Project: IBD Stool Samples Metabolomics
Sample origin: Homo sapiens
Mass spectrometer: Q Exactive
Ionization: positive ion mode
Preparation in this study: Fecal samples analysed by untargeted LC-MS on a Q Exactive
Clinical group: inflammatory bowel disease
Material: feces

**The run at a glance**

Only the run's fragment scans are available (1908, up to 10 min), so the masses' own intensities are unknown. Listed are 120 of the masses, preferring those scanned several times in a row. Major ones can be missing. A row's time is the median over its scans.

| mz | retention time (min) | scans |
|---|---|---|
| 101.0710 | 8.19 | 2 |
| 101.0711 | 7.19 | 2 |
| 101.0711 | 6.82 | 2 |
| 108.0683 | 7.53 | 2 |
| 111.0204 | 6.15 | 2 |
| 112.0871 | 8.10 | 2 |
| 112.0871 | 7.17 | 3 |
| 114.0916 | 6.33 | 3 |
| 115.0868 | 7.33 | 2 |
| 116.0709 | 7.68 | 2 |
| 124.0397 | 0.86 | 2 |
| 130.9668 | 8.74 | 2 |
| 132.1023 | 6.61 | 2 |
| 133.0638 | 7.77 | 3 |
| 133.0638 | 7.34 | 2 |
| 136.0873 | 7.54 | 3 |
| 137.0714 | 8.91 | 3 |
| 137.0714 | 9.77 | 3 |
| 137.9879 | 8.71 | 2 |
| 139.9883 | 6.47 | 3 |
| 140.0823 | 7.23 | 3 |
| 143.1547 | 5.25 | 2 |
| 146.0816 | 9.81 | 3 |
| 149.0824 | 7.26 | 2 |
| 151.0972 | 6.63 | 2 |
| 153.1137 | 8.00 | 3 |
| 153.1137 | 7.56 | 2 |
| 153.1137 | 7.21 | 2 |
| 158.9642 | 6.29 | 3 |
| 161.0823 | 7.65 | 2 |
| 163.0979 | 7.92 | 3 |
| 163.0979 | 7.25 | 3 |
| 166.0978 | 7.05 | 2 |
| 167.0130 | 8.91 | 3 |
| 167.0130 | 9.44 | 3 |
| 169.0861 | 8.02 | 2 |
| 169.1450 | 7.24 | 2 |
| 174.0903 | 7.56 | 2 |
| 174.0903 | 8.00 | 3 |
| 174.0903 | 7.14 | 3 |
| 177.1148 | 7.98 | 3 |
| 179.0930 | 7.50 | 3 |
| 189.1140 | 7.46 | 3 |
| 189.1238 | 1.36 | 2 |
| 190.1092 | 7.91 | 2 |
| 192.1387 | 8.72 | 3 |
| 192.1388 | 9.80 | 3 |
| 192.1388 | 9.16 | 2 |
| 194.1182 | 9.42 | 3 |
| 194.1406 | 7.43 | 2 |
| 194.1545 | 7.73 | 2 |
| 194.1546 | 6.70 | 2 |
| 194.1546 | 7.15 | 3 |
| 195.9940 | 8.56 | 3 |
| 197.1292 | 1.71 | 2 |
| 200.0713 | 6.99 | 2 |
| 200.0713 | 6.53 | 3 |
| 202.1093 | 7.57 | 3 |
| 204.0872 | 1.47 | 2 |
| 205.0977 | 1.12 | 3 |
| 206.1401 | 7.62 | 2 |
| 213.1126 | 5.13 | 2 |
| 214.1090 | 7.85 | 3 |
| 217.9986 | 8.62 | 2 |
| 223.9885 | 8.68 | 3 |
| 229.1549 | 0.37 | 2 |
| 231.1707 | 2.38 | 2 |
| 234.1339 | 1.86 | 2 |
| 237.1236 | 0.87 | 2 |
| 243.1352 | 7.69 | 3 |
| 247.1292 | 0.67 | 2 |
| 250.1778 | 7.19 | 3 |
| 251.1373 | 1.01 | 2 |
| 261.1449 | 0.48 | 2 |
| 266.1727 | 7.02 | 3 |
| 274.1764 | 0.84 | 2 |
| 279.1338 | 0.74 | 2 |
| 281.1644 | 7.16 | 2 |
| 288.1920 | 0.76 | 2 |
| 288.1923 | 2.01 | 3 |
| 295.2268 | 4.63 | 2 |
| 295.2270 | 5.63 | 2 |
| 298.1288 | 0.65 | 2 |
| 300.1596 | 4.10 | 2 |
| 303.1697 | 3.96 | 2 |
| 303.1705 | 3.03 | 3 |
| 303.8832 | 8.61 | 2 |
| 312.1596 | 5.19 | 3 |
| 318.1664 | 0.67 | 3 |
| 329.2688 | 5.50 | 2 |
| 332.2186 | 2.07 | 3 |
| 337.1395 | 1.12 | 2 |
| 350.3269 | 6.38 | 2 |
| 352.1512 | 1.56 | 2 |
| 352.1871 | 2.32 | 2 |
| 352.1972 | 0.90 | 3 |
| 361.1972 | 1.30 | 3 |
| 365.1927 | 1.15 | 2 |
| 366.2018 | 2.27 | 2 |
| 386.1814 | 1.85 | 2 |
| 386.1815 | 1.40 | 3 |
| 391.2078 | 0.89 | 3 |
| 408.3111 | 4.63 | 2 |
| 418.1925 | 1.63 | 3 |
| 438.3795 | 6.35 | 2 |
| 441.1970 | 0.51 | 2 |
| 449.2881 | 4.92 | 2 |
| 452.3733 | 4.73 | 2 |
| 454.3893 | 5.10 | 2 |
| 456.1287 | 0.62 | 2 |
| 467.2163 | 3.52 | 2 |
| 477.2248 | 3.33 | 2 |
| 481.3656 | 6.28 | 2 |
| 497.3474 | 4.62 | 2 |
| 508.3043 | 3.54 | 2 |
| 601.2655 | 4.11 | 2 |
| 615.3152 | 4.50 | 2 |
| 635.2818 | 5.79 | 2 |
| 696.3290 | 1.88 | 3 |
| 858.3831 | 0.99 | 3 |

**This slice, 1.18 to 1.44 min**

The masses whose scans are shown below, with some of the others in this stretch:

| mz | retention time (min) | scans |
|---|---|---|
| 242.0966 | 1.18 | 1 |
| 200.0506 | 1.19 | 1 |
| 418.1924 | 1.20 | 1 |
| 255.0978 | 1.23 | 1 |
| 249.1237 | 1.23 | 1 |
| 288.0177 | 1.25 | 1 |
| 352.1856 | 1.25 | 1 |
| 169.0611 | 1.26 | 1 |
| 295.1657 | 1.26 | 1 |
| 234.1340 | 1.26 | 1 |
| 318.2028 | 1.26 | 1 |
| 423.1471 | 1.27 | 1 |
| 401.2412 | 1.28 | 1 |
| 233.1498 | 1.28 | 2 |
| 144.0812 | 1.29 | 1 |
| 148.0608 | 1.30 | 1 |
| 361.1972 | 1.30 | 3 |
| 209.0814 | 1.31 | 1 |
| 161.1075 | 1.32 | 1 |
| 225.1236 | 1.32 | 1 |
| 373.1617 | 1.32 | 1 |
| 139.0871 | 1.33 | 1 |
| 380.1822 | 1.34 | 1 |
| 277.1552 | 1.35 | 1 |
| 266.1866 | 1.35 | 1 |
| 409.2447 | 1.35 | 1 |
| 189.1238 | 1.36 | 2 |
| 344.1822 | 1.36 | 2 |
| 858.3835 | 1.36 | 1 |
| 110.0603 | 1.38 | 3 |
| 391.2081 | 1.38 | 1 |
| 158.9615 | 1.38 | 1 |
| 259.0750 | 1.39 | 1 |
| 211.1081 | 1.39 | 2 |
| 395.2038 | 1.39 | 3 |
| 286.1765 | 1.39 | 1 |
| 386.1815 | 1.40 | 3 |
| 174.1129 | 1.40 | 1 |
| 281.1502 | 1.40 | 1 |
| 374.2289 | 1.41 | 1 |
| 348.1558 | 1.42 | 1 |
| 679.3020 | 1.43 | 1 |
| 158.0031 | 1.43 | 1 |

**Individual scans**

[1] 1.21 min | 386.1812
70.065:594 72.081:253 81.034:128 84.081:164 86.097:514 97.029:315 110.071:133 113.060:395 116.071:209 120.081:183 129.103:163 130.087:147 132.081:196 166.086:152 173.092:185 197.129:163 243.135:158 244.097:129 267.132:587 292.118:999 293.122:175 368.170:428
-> C18H28NO8+; most likely C18H27NO8 as [M+H]+. No structure assigned. Class: Carboxylic acids and derivatives.
Annotated peaks: 70.065 C4H8N+; 72.081 C4H10N+; 81.034 C5H5O+; 84.081 C5H10N+; 86.097 C5H12N+; 97.029 C5H5O2+; 113.060 C6H9O2+; 116.071 C5H10NO2+; 120.081 C8H10N+; 130.087 C6H12NO2+; 132.081 C9H10N+; 166.086 C9H12NO2+; 292.118 C15H18NO5+

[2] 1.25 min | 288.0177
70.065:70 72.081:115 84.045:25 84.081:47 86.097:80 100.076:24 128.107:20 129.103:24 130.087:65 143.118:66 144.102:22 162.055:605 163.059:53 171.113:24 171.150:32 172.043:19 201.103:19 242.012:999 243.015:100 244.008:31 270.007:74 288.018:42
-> C10H10NO7S+; most likely C10H9NO7S as [M+H]+. No structure assigned.
Possible structures for C10H9NO7S [M+H]+ (probability): O=C(O)CC1C(=O)Nc2ccc(OS(=O)(=O)O)cc21 (in silico): 0.11; none of these: 0.89
Annotated peaks: 162.055 C9H8NO2+; 242.012 C9H8NO5S+; 270.007 C10H8NO6S+; 288.018 precursor

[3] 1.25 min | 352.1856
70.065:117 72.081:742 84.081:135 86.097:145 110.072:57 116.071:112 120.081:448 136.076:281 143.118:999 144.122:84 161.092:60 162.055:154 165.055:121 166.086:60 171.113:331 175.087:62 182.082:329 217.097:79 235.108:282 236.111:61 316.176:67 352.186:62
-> C17H26N3O5+; most likely C17H25N3O5 as [M+H]+. No structure assigned. Class: Polypeptides.
Possible structures for C17H25N3O5 [M+H]+ (probability): Ala-Val-Tyr, CC(N)C(=O)NC(C(=O)NC(Cc1ccc(O)cc1)C(=O)O)C(C)C: 0.51; Val-Ala-Tyr, CC(NC(=O)C(N)C(C)C)C(=O)NC(Cc1ccc(O)cc1)C(=O)O: 0.10; Gly-Leu-Tyr, CC(C)CC(NC(=O)CN)C(=O)NC(Cc1ccc(O)cc1)C(=O)O: 0.08; none of these: 0.31
Annotated peaks: 70.065 C4H8N+; 72.081 C4H10N+; 84.081 C5H10N+; 86.097 C5H12N+; 110.072 C5H8N3+; 116.071 C5H10NO2+; 120.081 C8H10N+; 136.076 C8H10NO+; 143.118 C7H15N2O+; 161.092 C6H13N2O3+; 162.055 C9H8NO2+; 165.055 C9H9O3+; 166.086 C9H12NO2+; 171.113 C8H15N2O2+; 175.087 C10H11N2O+; 182.082 C9H12NO3+; 217.097 C12H13N2O2+; 235.108 C12H15N2O3+; 352.186 precursor

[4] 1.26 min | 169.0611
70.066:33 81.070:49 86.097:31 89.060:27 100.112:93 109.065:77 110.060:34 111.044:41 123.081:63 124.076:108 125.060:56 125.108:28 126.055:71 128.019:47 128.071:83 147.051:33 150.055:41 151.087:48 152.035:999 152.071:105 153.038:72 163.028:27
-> The ion is C7H9N2O3+.
Annotated peaks: 81.070 C6H9+; 111.044 C6H7O2+; 126.055 C6H8NO2+; 152.035 C7H6NO3+

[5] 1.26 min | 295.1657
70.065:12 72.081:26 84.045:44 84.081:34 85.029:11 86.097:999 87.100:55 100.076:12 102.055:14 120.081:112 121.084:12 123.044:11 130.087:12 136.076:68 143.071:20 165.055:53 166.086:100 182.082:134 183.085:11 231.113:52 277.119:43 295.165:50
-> [M+H]+ of C15H22N2O4; a weak lead is H-Leu-Tyr-OH, CC(C)CC(N)C(=O)NC(Cc1ccc(O)cc1)C(=O)O or something close to it. Class: Carboxylic acids and derivatives.
Annotated peaks: 84.045 C4H6NO+; 86.097 C5H12N+; 120.081 C8H10N+; 136.076 C8H10NO+; 165.055 C9H9O3+; 166.086 C9H12NO2+; 182.082 C9H12NO3+; 231.113 C13H15N2O2+; 295.165 precursor

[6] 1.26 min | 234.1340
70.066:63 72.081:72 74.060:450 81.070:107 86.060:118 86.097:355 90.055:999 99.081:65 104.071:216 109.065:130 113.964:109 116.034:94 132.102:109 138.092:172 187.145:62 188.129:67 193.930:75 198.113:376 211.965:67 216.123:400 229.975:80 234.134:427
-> C10H20NO5+; most likely C10H19NO5 as [M+H]+. No structure assigned.
Possible structures for C10H19NO5 [M+H]+ (probability): CC(O)C(C)(C)C(O)C(=O)NCCC(=O)O: 0.20; CCC(C)(CO)C(O)C(=O)NCCC(=O)O (in silico): 0.10; CC(C)(CCO)C(O)C(=O)NCCC(=O)O: 0.03; none of these: 0.67
Annotated peaks: 70.066 C4H8N+; 72.081 C4H10N+; 74.060 C3H8NO+; 81.070 C6H9+; 86.060 C4H8NO+; 86.097 C5H12N+; 90.055 C3H8NO2+; 99.081 C6H11O+; 104.071 C4H10NO2+; 109.065 C7H9O+; 116.034 C4H6NO3+; 132.102 C6H14NO2+; 138.092 C8H12NO+; 188.129 C9H18NO3+; 198.113 C10H16NO3+; 216.123 C10H18NO4+; 234.134 precursor

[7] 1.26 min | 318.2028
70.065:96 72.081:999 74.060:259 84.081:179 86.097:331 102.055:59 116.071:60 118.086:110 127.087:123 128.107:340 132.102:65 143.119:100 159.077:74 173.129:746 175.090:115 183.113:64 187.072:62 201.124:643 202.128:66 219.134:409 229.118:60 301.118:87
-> C14H28N3O5+; most likely C14H27N3O5 as [M+H]+. No structure assigned.
Possible structures for C14H27N3O5 [M+H]+ (probability): Val-Thr-Val, CC(C)C(N)C(=O)NC(C(=O)NC(C(=O)O)C(C)C)C(C)O: 0.49; none of these: 0.51
Annotated peaks: 70.065 C4H8N+; 72.081 C4H10N+; 74.060 C3H8NO+; 84.081 C5H10N+; 86.097 C5H12N+; 102.055 C4H8NO2+; 116.071 C5H10NO2+; 118.086 C5H12NO2+; 127.087 C6H11N2O+; 128.107 C7H14NO+; 132.102 C6H14NO2+; 143.119 C7H15N2O+; 159.077 C6H11N2O3+; 173.129 C8H17N2O2+; 183.113 C9H15N2O2+; 187.072 C7H11N2O4+; 201.124 C9H17N2O3+; 219.134 C9H19N2O4+; 229.118 C10H17N2O4+

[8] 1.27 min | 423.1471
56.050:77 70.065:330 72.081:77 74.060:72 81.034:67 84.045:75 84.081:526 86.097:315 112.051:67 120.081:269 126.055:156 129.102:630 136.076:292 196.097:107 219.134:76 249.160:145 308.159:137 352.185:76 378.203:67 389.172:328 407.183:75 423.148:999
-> By mass alone: 136.076 C8H10NO+, 129.102 C6H13N2O+, 126.055 C6H8NO2+, 120.081 C8H10N+, 112.051 C4H6N3O+, 86.097 C5H12N+, 84.081 C5H10N+, 84.045 C4H6NO+, 81.034 C5H5O+, 74.060 C3H8NO+, 72.081 C4H10N+, 70.065 C4H8N+, 56.050 C3H6N+. Commonly read as 136.076 (tyrosine immonium), 120.081 (phenylalanine immonium), 86.097 (leucine or isoleucine immonium), though other structures fit. Formula candidates: C24H24ClN2O3+ 0.09.

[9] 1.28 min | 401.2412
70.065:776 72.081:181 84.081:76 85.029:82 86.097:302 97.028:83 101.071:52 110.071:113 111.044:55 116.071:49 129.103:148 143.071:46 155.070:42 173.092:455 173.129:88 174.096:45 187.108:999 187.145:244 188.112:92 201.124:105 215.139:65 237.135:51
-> C18H33N4O6+; most likely C18H32N4O6 as [M+H]+. No structure assigned. Class: Polypeptides.
Possible structures for C18H32N4O6 [M+H]+ (probability): CCC(C)C(NC(=O)C(N)C(C)O)C(=O)N1CCCC1C(=O)NC(C)C(=O)O (in silico): 0.08; CC(C)CC(NC(=O)C(N)C(C)O)C(=O)N1CCCC1C(=O)NC(C)C(=O)O (in silico): 0.06; none of these: 0.86
Annotated peaks: 70.065 C4H8N+; 72.081 C4H10N+; 84.081 C5H10N+; 85.029 C4H5O2+; 86.097 C5H12N+; 97.028 C5H5O2+; 101.071 C4H9N2O+; 110.071 C5H8N3+; 111.044 C6H7O2+; 116.071 C5H10NO2+; 129.103 C6H13N2O+; 143.071 C7H11O3+; 155.070 C8H11O3+; 173.092 C7H13N2O3+; 173.129 C8H17N2O2+; 187.108 C8H15N2O3+; 187.145 C9H19N2O2+; 201.124 C9H17N2O3+; 215.139 C10H19N2O3+; 237.135 C11H17N4O2+

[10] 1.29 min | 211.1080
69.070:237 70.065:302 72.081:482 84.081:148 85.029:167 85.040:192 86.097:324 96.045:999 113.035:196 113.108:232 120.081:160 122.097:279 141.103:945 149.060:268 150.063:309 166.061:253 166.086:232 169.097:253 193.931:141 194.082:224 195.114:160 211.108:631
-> The ion is C10H15N2O3+.
Annotated peaks: 69.070 C5H9+; 70.065 C4H8N+; 72.081 C4H10N+; 84.081 C5H10N+; 85.029 C4H5O2+; 85.040 C3H5N2O+; 86.097 C5H12N+; 96.045 C5H6NO+; 113.035 C4H5N2O2+; 113.108 C6H13N2+; 120.081 C8H10N+; 122.097 C8H12N+; 141.103 C7H13N2O+; 149.060 C9H9O2+; 166.086 C9H12NO2+; 169.097 C8H13N2O2+; 194.082 C10H12NO3+; 211.108 precursor

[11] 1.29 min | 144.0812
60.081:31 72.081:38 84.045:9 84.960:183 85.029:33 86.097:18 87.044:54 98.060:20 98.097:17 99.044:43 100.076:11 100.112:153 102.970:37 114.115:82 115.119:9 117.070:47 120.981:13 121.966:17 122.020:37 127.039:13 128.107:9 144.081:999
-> Ion formula probably C10H10N+. This spectrum alone may not be enough to confirm it.

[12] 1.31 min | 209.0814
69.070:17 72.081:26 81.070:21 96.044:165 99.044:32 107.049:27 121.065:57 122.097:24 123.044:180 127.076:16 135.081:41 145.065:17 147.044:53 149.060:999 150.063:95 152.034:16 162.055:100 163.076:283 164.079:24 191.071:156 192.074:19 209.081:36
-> The ion is C11H13O4+.
Annotated peaks: 121.065 C8H9O+; 123.044 C7H7O2+; 135.081 C9H11O+; 147.044 C9H7O2+; 149.060 C9H9O2+; 163.076 C10H11O2+; 191.071 C11H11O3+; 209.081 precursor

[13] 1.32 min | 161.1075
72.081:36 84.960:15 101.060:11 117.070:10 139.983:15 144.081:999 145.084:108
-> The ion is C10H13N2+.
Annotated peaks: 144.081 C10H10N+

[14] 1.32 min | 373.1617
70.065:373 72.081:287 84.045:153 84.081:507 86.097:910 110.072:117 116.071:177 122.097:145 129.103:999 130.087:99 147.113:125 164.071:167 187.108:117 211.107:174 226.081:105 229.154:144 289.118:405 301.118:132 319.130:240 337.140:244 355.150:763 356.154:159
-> Ion formula probably C16H25N2O8+.
Annotated peaks: 70.065 C4H8N+; 72.081 C4H10N+; 84.045 C4H6NO+; 84.081 C5H10N+; 86.097 C5H12N+; 116.071 C5H10NO2+; 122.097 C8H12N+; 129.103 C6H13N2O+; 130.087 C6H12NO2+; 147.113 C6H15N2O2+; 164.071 C9H10NO2+; 187.108 C8H15N2O3+; 229.154 C11H21N2O3+; 289.118 C15H17N2O4+; 319.130 C16H19N2O5+; 337.140 C16H21N2O6+; 355.150 C16H23N2O7+

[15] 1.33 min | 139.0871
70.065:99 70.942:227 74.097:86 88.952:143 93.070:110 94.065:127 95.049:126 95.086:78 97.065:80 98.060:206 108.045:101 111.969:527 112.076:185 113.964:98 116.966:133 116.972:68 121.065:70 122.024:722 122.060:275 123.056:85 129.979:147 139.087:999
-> Ion formula probably C7H11N2O+. A better scan would help confirm this.

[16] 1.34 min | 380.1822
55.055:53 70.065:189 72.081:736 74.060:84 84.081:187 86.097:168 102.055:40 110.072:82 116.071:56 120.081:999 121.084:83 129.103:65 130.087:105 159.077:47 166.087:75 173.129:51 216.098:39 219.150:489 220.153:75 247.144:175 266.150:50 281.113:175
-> [M+H]+ of C18H25N3O6; a weak lead is Val-Phe-Asp, CC(C)C(N)C(=O)NC(Cc1ccccc1)C(=O)NC(CC(=O)O)C(=O)O or something close to it. Class: Polypeptides.
Annotated peaks: 55.055 C4H7+; 70.065 C4H8N+; 72.081 C4H10N+; 74.060 C3H8NO+; 84.081 C5H10N+; 86.097 C5H12N+; 110.072 C5H8N3+; 116.071 C5H10NO2+; 120.081 C8H10N+; 129.103 C6H13N2O+; 130.087 C6H12NO2+; 159.077 C6H11N2O3+; 166.087 C9H12NO2+; 173.129 C8H17N2O2+; 219.150 C13H19N2O+; 247.144 C14H19N2O2+; 266.150 C13H20N3O3+; 281.113 C13H17N2O5+

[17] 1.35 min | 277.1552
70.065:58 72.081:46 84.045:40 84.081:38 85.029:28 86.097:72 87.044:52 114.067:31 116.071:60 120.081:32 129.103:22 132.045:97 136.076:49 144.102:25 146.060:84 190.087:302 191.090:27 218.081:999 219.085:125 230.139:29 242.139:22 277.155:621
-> Ion formula probably C15H21N2O3+.
Possible structures for C15H21N2O3 [M]+ (probability): C[N+](C)(C)CCOC(=O)CC1C(=O)Nc2ccccc21 (in silico): 0.13; none of these: 0.87
Annotated peaks: 70.065 C4H8N+; 72.081 C4H10N+; 86.097 C5H12N+; 87.044 C4H7O2+; 116.071 C5H10NO2+; 132.045 C8H6NO+; 136.076 C8H10NO+; 146.060 C9H8NO+; 190.087 C11H12NO2+; 218.081 C12H12NO3+; 277.155 precursor

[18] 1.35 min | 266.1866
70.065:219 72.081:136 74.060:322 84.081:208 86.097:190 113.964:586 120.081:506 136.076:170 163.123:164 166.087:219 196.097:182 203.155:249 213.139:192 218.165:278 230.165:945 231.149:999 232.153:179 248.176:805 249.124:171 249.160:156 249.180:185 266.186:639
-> Ion formula probably C14H24N3O2+.
Annotated peaks: 70.065 C4H8N+; 72.081 C4H10N+; 74.060 C3H8NO+; 84.081 C5H10N+; 86.097 C5H12N+; 120.081 C8H10N+; 136.076 C8H10NO+; 163.123 C10H15N2+; 166.087 C9H12NO2+; 203.155 C13H19N2+; 213.139 C14H17N2+; 218.165 C13H20N3+; 230.165 C14H20N3+; 231.149 C14H19N2O+; 248.176 C14H22N3O+; 249.160 C14H21N2O2+; 266.186 precursor

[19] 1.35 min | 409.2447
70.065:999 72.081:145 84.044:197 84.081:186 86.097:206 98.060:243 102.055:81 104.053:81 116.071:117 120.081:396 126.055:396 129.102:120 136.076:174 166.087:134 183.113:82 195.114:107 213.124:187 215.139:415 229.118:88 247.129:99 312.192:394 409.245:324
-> C20H33N4O5+; most likely C20H32N4O5 as [M+H]+. No structure assigned. Class: Polypeptides.
Possible structures for C20H32N4O5 [M+H]+ (probability): CC(C)C(NC(=O)C1CCCN1C(=O)C1CCCN1C(=O)C1CCCN1)C(=O)O (in silico): 0.22; none of these: 0.78
Annotated peaks: 70.065 C4H8N+; 72.081 C4H10N+; 84.044 C4H6NO+; 84.081 C5H10N+; 86.097 C5H12N+; 98.060 C5H8NO+; 102.055 C4H8NO2+; 116.071 C5H10NO2+; 120.081 C8H10N+; 126.055 C6H8NO2+; 129.102 C6H13N2O+; 136.076 C8H10NO+; 166.087 C9H12NO2+; 183.113 C9H15N2O2+; 195.114 C10H15N2O2+; 213.124 C10H17N2O3+; 215.139 C10H19N2O3+; 229.118 C10H17N2O4+; 247.129 C10H19N2O5+; 312.192 C15H26N3O4+; 409.245 precursor

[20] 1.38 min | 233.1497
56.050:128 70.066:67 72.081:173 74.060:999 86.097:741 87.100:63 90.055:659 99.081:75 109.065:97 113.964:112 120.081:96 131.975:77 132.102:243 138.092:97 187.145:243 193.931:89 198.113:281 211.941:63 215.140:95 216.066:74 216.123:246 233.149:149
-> C10H20N2O4, [M+H]+: Thr-Ile or an isomer (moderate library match). CCC(C)C(NC(=O)C(N)C(C)O)C(=O)O The spectrum does not separate it from Threonylleucine (CC(C)CC(NC(=O)C(N)C(C)O)C(=O)O). Compound class: Organic acids and derivatives / Carboxylic acids and derivatives.
Annotated peaks: 56.050 C3H6N+; 70.066 C4H8N+; 72.081 C4H10N+; 74.060 C3H8NO+; 86.097 C5H12N+; 90.055 C3H8NO2+; 120.081 C8H10N+; 132.102 C6H14NO2+; 187.145 C9H19N2O2+; 198.113 C10H16NO3+; 215.140 C10H19N2O3+; 233.149 precursor

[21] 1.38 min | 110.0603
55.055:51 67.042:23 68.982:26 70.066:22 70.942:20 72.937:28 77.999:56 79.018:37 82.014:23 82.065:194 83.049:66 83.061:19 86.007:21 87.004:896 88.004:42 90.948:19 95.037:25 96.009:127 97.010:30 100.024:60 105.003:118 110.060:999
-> Ion formula probably C6H8NO+. A better scan would help confirm this.

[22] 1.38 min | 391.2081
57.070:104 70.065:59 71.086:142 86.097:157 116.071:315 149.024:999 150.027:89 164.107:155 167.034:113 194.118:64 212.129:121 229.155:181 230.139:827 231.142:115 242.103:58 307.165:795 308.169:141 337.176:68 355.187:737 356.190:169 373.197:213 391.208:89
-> Ion formula probably C17H31N2O8+. This spectrum alone may not be enough to confirm it.
Annotated peaks: 57.070 C4H9+; 70.065 C4H8N+; 71.086 C5H11+; 86.097 C5H12N+; 116.071 C5H10NO2+; 149.024 C8H5O3+; 164.107 C10H14NO+; 167.034 C8H7O4+; 194.118 C11H16NO2+; 212.129 C11H18NO3+; 229.155 C11H21N2O3+; 230.139 C11H20NO4+; 242.103 C11H16NO5+; 307.165 C16H23N2O4+; 337.176 C17H25N2O5+; 355.187 C17H27N2O6+; 373.197 C17H29N2O7+; 391.208 precursor

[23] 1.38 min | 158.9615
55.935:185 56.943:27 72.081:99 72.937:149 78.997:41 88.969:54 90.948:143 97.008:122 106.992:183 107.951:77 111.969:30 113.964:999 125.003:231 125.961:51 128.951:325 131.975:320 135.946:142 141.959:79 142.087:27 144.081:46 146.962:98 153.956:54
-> Reads as salt cluster ion.

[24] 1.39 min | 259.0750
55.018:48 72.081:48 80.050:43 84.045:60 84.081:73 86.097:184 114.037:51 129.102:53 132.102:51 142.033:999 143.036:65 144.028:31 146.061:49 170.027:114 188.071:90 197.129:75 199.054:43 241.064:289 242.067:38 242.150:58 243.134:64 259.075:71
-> C10H15N2O4S+; most likely C10H14N2O4S as [M+H]+. No structure assigned. Class: Carboxylic acids and derivatives.
Annotated peaks: 55.018 C3H3O+; 72.081 C4H10N+; 80.050 C5H6N+; 84.045 C4H6NO+; 84.081 C5H10N+; 86.097 C5H12N+; 114.037 C5H8NS+; 129.102 C6H13N2O+; 142.033 C6H8NOS+; 146.061 C9H8NO+; 170.027 C7H8NO2S+; 199.054 C8H11N2O2S+; 241.064 C10H13N2O3S+; 259.075 precursor

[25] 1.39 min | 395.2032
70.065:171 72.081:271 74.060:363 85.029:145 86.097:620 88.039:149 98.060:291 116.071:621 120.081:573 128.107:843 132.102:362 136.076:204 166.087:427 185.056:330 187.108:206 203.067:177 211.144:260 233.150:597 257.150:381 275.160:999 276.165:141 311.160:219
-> Ion formula probably C16H31N2O9+.
Annotated peaks: 70.065 C4H8N+; 72.081 C4H10N+; 74.060 C3H8NO+; 85.029 C4H5O2+; 86.097 C5H12N+; 88.039 C3H6NO2+; 98.060 C5H8NO+; 116.071 C5H10NO2+; 120.081 C8H10N+; 128.107 C7H14NO+; 132.102 C6H14NO2+; 136.076 C8H10NO+; 166.087 C9H12NO2+; 185.056 C7H9N2O4+; 187.108 C8H15N2O3+; 203.067 C7H11N2O5+; 211.144 C11H19N2O2+; 233.150 C10H21N2O4+; 257.150 C12H21N2O4+; 275.160 C12H23N2O5+; 311.160 C15H23N2O5+

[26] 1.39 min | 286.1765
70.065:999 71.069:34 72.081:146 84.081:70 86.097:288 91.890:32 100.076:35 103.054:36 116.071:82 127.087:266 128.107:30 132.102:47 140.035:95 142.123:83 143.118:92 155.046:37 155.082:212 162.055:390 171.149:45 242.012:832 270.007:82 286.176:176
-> C13H24N3O4+; most likely C13H23N3O4 as [M+H]+. No structure assigned.
Annotated peaks: 70.065 C4H8N+; 72.081 C4H10N+; 84.081 C5H10N+; 86.097 C5H12N+; 116.071 C5H10NO2+; 127.087 C6H11N2O+; 132.102 C6H14NO2+; 140.035 C6H6NO3+; 142.123 C8H16NO+; 143.118 C7H15N2O+; 155.082 C7H11N2O2+; 171.149 C9H19N2O+; 286.176 precursor

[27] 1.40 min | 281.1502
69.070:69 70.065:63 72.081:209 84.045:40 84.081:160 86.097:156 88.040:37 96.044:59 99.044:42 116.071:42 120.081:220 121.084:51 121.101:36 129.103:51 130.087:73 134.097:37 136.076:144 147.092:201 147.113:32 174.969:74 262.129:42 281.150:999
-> C14H21N2O4+; most likely C14H20N2O4 as [M+H]+. No structure assigned. Class: Carboxylic acids and derivatives.
Annotated peaks: 69.070 C5H9+; 70.065 C4H8N+; 72.081 C4H10N+; 84.045 C4H6NO+; 84.081 C5H10N+; 86.097 C5H12N+; 88.040 C3H6NO2+; 96.044 C5H6NO+; 99.044 C5H7O2+; 116.071 C5H10NO2+; 120.081 C8H10N+; 121.101 C9H13+; 129.103 C6H13N2O+; 130.087 C6H12NO2+; 134.097 C9H12N+; 136.076 C8H10NO+; 147.092 C9H11N2+; 147.113 C6H15N2O2+; 281.150 precursor

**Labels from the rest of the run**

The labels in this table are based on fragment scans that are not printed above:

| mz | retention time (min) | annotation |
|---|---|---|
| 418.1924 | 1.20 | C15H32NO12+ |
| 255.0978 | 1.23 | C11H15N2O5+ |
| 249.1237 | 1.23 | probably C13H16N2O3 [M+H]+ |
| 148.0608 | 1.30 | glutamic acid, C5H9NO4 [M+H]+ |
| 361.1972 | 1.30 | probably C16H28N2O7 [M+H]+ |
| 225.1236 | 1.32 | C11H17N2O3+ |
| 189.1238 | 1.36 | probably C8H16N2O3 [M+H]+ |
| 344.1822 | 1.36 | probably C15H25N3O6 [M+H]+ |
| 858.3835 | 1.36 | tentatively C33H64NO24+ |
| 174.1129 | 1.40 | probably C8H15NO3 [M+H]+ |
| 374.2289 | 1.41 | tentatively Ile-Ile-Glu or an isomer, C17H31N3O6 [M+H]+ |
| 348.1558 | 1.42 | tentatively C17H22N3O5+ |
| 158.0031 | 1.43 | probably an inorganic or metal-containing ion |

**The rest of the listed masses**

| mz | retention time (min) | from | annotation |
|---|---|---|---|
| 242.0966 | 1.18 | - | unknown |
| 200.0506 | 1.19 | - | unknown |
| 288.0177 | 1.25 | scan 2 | probably C10H9NO7S [M+H]+ |
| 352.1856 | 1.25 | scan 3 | probably C17H25N3O5 [M+H]+ |
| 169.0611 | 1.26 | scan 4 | C7H9N2O3+ |
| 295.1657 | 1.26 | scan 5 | tentatively H-Leu-Tyr-OH or an isomer, C15H22N2O4 [M+H]+ |
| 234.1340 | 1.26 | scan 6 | probably C10H19NO5 [M+H]+ |
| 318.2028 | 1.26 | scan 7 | probably C14H27N3O5 [M+H]+ |
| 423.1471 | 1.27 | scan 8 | unknown |
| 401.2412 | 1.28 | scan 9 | probably C18H32N4O6 [M+H]+ |
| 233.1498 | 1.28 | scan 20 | tentatively Thr-Ile or an isomer, C10H20N2O4 [M+H]+ |
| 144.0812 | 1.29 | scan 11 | tentatively C10H10N+ |
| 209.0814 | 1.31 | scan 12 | C11H13O4+ |
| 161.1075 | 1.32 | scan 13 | C10H13N2+ |
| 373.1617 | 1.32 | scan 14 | tentatively C16H25N2O8+ |
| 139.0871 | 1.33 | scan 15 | tentatively C7H11N2O+ |
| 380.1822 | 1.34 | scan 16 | tentatively Val-Phe-Asp or an isomer, C18H25N3O6 [M+H]+ |
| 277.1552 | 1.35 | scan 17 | tentatively C15H21N2O3+ |
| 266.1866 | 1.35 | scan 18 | tentatively C14H24N3O2+ |
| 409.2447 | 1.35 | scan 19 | probably C20H32N4O5 [M+H]+ |
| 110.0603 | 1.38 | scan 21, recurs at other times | tentatively C6H8NO+ (perhaps background, or a peak's tail) |
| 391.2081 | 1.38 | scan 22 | tentatively C17H31N2O8+ |
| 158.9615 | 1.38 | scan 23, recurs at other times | probably a salt cluster ion (perhaps background, or a peak's tail) |
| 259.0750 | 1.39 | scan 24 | probably C10H14N2O4S [M+H]+ |
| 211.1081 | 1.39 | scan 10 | C10H15N2O3+ |
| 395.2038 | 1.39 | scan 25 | tentatively C16H31N2O9+ |
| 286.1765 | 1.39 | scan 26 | probably C13H23N3O4 [M+H]+ |
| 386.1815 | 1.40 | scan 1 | probably C18H27NO8 [M+H]+ |
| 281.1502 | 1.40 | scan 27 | probably C14H20N2O4 [M+H]+ |
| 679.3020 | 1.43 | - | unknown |